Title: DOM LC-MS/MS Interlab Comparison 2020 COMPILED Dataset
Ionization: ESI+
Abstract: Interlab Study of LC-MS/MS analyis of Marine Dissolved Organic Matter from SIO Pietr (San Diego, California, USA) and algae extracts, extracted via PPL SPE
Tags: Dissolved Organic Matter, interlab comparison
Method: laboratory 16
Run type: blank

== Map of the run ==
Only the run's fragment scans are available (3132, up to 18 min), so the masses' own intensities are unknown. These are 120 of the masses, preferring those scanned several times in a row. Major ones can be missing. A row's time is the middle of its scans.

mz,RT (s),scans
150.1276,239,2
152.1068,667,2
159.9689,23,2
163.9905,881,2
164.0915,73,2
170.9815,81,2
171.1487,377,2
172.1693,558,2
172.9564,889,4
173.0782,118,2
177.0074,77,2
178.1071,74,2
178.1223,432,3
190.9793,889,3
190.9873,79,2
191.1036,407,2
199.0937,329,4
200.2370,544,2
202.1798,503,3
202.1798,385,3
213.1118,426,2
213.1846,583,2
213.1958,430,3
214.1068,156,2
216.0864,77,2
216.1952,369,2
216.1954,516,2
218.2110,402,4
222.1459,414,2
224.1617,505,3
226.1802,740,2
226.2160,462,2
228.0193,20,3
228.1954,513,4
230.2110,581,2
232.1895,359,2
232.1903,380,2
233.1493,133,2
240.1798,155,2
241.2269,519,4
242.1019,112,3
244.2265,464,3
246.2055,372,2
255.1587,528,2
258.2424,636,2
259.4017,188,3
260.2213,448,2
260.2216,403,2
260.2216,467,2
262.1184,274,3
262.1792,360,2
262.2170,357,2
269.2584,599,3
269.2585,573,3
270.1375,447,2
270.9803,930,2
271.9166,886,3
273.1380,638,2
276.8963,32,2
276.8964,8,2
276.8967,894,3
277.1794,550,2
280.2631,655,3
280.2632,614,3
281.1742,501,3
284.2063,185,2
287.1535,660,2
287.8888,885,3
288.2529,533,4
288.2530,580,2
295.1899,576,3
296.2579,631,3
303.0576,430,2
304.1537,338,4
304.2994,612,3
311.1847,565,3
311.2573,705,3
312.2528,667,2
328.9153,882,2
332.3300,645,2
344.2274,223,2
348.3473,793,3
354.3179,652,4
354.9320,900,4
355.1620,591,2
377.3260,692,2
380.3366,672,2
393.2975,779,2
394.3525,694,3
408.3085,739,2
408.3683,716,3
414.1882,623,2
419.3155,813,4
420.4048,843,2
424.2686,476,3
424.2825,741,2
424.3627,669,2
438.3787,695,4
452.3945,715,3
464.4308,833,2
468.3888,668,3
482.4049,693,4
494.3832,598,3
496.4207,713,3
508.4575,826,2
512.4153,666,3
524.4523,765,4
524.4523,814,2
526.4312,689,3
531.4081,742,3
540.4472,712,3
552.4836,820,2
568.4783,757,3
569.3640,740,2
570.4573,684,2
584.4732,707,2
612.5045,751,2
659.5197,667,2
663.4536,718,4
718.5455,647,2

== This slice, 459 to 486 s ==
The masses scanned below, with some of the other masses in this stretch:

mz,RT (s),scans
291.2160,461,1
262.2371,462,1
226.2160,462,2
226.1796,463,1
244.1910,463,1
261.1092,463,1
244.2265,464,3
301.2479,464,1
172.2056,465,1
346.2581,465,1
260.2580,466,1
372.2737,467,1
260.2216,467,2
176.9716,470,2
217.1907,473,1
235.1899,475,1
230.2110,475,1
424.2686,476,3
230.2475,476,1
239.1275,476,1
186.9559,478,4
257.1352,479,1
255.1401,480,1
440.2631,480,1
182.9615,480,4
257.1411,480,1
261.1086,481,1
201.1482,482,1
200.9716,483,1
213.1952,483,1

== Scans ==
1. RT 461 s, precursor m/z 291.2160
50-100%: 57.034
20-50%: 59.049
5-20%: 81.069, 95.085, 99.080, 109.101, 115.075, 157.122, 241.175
Tentatively C=CCOCC(C)OCC(C)OCC(C)OCC(C)O or a related isomer (C15H30O5, [M+H]+). (p = 0.51).
Ranked candidates for C15H30O5 [M+H]+: C=CCOCC(C)OCC(C)OCC(C)OCC(C)O: 0.40; 2-[2-[2-(2-prop-2-enoxypropoxy)propoxy]propoxy]propan-1-ol, C=CCOC(C)COC(C)COC(C)COC(C)CO: 0.18; none of these: 0.42
Peak formulas, by exact mass: 157.122 = C9H17O2+; 115.075 = C6H11O2+; 109.101 = C8H13+; 99.080 = C6H11O+; 95.085 = C7H11+; 81.069 = C6H9+; 59.049 = C3H7O+; 57.034 = C3H5O+

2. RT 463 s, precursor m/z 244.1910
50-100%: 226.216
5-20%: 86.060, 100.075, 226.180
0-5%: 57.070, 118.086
Ion C13H26NO3+, likely [M+H]+ of C13H25NO3; structure open. Much of the strong signal is not assigned to this ion.

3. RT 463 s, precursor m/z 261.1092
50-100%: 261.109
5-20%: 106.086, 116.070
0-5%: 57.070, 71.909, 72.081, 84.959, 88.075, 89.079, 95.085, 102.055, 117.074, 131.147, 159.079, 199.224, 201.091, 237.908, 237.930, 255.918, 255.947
Best ion formula, uncertain: C13H18NaO4+. This scan alone may not settle the call.

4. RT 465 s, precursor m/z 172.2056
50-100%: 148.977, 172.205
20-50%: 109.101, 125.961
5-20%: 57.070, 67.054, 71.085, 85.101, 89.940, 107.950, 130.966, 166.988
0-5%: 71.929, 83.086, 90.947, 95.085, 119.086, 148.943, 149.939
Best ion formula, uncertain: C11H26N+. Much of the strong signal is not assigned to this ion.

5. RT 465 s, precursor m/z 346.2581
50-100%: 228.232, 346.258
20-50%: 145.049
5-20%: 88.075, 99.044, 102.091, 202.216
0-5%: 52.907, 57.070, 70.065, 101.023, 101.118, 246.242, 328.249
Ion C18H36NO5+, likely [M+H]+ of C18H35NO5; structure open. (p = 0.83).
Ranked candidates for C18H35NO5 [M+H]+: CCCCCCCCCCN(CCO)CCOC(=O)CCC(=O)O (in silico): 0.17; none of these: 0.83
Peak formulas, by exact mass: 346.258 = precursor; 246.242 = C14H32NO2+; 228.232 = C14H30NO+; 202.216 = C12H28NO+; 145.049 = C6H9O4+; 102.091 = C5H12NO+; 99.044 = C5H7O2+; 88.075 = C4H10NO+; 70.065 = C4H8N+

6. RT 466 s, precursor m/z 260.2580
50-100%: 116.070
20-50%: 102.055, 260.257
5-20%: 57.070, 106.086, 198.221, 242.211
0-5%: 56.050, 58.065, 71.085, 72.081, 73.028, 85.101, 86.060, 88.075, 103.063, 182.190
Best ion formula, uncertain: C15H34NO2+.

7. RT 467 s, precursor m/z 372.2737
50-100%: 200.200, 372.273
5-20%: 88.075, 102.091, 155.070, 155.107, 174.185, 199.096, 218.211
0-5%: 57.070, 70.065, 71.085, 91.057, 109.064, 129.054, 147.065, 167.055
Best ion formula, uncertain: C20H38NO5+. (p = 0.66).
Peak formulas, by exact mass: 372.273 = precursor; 218.211 = C12H28NO2+; 200.200 = C12H26NO+; 199.096 = C10H15O4+; 174.185 = C10H24NO+; 155.107 = C9H15O2+; 155.070 = C8H11O3+; 102.091 = C5H12NO+; 88.075 = C4H10NO+

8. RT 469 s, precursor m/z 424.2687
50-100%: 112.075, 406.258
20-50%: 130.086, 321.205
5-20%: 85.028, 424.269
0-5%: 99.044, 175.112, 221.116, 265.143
Ion C23H38NO6+, likely [M+H]+ of C23H37NO6; structure open. (p = 0.72).
Peak formulas, by exact mass: 424.269 = precursor; 406.258 = C23H36NO5+; 321.205 = C19H29O4+; 265.143 = C15H21O4+; 221.116 = C13H17O3+; 130.086 = C6H12NO2+; 112.075 = C6H10NO+; 99.044 = C5H7O2+; 85.028 = C4H5O2+

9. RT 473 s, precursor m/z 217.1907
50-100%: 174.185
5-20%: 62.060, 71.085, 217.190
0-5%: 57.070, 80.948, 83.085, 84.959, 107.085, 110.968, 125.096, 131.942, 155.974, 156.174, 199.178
Tentatively 1-(2-hydroxyethyl)-1-octylurea, CCCCCCCCN(CCO)C(N)=O (C11H24N2O2, [M+H]+). (p = 0.56).
Ranked candidates for C11H24N2O2 [M+H]+: 1-(2-hydroxyethyl)-1-octylurea, CCCCCCCCN(CCO)C(N)=O: 0.56; none of these: 0.44
Peak formulas, by exact mass: 217.190 = precursor; 174.185 = C10H24NO+; 71.085 = C5H11+; 62.060 = C2H8NO+; 57.070 = C4H9+

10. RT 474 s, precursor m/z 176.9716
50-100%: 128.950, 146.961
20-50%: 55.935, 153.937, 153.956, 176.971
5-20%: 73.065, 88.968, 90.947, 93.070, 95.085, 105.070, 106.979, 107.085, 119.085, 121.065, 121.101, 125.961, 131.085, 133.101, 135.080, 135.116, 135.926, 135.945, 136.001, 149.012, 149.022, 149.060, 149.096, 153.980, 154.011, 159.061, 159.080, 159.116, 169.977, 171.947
Likely inorganic or metal-containing ion. (p = 0.80)

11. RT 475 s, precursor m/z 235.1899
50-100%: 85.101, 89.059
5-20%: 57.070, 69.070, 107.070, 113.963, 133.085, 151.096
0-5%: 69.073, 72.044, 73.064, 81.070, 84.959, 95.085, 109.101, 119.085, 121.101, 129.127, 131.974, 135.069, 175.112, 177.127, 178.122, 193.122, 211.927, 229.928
Tentatively 2-[2-(2-hexoxyethoxy)ethoxy]ethanol, CCCCCCOCCOCCOCCO (C12H26O4, [M+H]+). (p = 0.54). Class: Organooxygen compounds.
Ranked candidates for C12H26O4 [M+H]+: 2-[2-(2-hexoxyethoxy)ethoxy]ethanol, CCCCCCOCCOCCOCCO: 0.54; 2-[2-[2-(4-methylpentoxy)ethoxy]ethoxy]ethanol, CC(C)CCCOCCOCCOCCO: 0.11; CCC(C)CCOCCOCCOCCO (in silico): 0.03; none of these: 0.32
Peak formulas, by exact mass: 151.096 = C6H15O4+; 133.085 = C6H13O3+; 119.085 = C9H11+; 107.070 = C4H11O3+; 95.085 = C7H11+; 89.059 = C4H9O2+; 85.101 = C6H13+; 81.070 = C6H9+; 69.070 = C5H9+; 57.070 = C4H9+

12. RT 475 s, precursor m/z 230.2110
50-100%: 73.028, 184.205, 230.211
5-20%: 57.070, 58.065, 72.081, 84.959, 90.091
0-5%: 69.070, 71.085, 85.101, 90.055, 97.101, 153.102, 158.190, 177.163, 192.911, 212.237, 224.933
Ion C13H28NO2+, likely [M+H]+ of C13H27NO2; structure open. (p = 0.96).
Peak formulas, by exact mass: 230.211 = precursor; 184.205 = C12H26N+; 90.091 = C4H12NO+; 85.101 = C6H13+; 73.028 = C3H5O2+; 72.081 = C4H10N+; 71.085 = C5H11+; 58.065 = C3H8N+; 57.070 = C4H9+

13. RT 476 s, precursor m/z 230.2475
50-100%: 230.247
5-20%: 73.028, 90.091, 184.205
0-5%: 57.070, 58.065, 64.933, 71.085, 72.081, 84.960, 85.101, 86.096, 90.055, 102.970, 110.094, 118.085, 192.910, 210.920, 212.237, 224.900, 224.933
Ion C14H32NO+, likely [M+H]+ of C14H31NO; structure open. (p = 0.87).
Peak formulas, by exact mass: 230.247 = precursor; 212.237 = C14H30N+; 184.205 = C12H26N+; 90.091 = C4H12NO+; 86.096 = C5H12N+; 85.101 = C6H13+; 72.081 = C4H10N+; 71.085 = C5H11+; 58.065 = C3H8N+; 57.070 = C4H9+

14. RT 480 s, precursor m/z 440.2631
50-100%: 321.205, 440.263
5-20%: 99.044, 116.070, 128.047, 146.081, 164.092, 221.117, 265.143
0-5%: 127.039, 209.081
Tentative formulas, best first: C23H38NO7+ 0.81. If C23H38NO7+: fragments: 321.205 C19H29O4+, 265.143 C15H21O4+, 221.117 C13H17O3+, 209.081 C11H13O4+, 164.092 C6H14NO4+, 127.039 C6H7O3+, 99.044 C5H7O2+. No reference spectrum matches.

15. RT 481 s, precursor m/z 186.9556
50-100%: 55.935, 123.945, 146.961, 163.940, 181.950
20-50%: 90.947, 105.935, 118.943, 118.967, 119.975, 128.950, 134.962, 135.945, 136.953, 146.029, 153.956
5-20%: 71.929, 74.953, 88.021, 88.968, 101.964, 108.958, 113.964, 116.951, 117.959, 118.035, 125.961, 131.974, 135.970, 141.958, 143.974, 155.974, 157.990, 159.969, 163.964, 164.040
Likely inorganic or metal-containing ion. (p = 0.80)

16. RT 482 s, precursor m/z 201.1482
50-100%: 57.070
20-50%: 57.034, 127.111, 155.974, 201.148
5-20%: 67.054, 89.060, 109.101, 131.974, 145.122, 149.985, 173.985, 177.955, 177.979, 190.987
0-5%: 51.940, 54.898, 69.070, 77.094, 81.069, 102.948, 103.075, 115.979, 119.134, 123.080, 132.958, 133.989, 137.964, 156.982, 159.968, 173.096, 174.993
Ion C11H21O3+, likely [M+H]+ of C11H20O3; structure open. This scan alone may not settle the call. (p = 0.89).
Peak formulas, by exact mass: 201.148 = precursor; 145.122 = C8H17O2+; 127.111 = C8H15O+; 109.101 = C8H13+; 67.054 = C5H7+; 57.070 = C4H9+; 57.034 = C3H5O+

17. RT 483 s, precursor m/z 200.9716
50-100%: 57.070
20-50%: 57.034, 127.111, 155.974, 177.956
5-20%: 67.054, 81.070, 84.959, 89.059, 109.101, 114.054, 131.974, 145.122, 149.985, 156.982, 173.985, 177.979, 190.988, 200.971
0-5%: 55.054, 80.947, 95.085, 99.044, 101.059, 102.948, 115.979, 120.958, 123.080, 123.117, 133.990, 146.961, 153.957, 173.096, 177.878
Reads as iron adduct ion (FeC5H7NO4+). (p = 0.96)

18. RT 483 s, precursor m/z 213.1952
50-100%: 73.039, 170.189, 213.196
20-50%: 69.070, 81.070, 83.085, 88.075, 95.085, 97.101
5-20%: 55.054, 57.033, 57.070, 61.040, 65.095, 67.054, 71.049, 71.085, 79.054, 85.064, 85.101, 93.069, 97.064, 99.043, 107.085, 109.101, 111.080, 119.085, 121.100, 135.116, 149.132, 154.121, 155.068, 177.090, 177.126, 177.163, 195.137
Ion C12H25N2O+, likely [M+H]+ of C12H24N2O; structure open. (p = 0.88).
Ranked candidates for C12H24N2O [M+H]+: C=CCCCCCCCCCNC(N)=O (in silico): 0.20; 5-nonyl-4,5-dihydro-1,3-oxazol-2-amine, CCCCCCCCCC1CN=C(N)O1: 0.05; none of these: 0.75
Peak formulas, by exact mass: 213.196 = precursor; 170.189 = C11H24N+; 149.132 = C11H17+; 135.116 = C10H15+; 121.100 = C9H13+; 111.080 = C7H11O+; 109.101 = C8H13+; 107.085 = C8H11+; 97.101 = C7H13+; 97.064 = C6H9O+; 95.085 = C7H11+; 93.069 = C7H9+; 88.075 = C4H10NO+; 85.101 = C6H13+; 85.064 = C5H9O+; 83.085 = C6H11+; 81.070 = C6H9+; 79.054 = C6H7+; 73.039 = C2H5N2O+; 71.085 = C5H11+; 71.049 = C4H7O+; 69.070 = C5H9+; 67.054 = C5H7+; 57.070 = C4H9+; 57.033 = C3H5O+; 55.054 = C4H7+

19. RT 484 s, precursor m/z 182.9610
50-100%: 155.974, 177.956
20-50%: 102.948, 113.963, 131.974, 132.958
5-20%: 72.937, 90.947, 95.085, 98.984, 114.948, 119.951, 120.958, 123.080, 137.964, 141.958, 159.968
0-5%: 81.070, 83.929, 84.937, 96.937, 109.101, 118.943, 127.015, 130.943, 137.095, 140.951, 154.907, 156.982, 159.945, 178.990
Likely inorganic or metal-containing ion. (p = 0.80)

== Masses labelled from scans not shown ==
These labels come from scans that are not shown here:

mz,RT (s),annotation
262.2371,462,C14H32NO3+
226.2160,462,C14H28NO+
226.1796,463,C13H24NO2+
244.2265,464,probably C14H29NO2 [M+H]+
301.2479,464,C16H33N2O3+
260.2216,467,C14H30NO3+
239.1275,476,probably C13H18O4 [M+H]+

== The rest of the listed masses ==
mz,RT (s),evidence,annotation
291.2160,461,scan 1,"tentatively C=CCOCC(C)OCC(C)OCC(C)OCC(C)O or an isomer, C15H30O5 [M+H]+, usually a lab contaminant"
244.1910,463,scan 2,probably C13H25NO3 [M+H]+ (the spectrum may be mixed)
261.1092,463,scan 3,tentatively C13H18NaO4+
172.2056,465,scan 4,tentatively C11H26N+ (the spectrum may be mixed)
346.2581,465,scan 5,probably C18H35NO5 [M+H]+
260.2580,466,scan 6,tentatively C15H34NO2+
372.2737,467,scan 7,tentatively C20H38NO5+
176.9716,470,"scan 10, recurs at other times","probably an inorganic or metal-containing ion (perhaps background, or a peak's tail)"
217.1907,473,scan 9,"tentatively 1-(2-hydroxyethyl)-1-octylurea, C11H24N2O2 [M+H]+"
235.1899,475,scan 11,"tentatively 2-[2-(2-hexoxyethoxy)ethoxy]ethanol, C12H26O4 [M+H]+, usually a lab contaminant"
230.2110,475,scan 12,probably C13H27NO2 [M+H]+
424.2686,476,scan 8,probably C23H37NO6 [M+H]+
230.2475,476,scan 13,probably C14H31NO [M+H]+
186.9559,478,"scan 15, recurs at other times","probably an inorganic or metal-containing ion (perhaps background, or a peak's tail)"
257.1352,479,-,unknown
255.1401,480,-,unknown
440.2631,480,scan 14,unknown
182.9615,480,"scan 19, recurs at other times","probably an inorganic or metal-containing ion (perhaps background, or a peak's tail)"
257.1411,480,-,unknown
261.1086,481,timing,probably [M+Na]+ of the molecule that gives 239.1275 (C13H18O4)
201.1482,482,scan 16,probably C11H20O3 [M+H]+
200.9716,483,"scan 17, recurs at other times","probably an iron adduct ion (perhaps background, or a peak's tail)"
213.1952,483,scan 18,probably C12H24N2O [M+H]+

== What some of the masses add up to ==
- At 476 s, 2 masses probably come from one molecule, C13H18O4: 239.1275 [M+H]+ and 261.1086 [M+Na]+.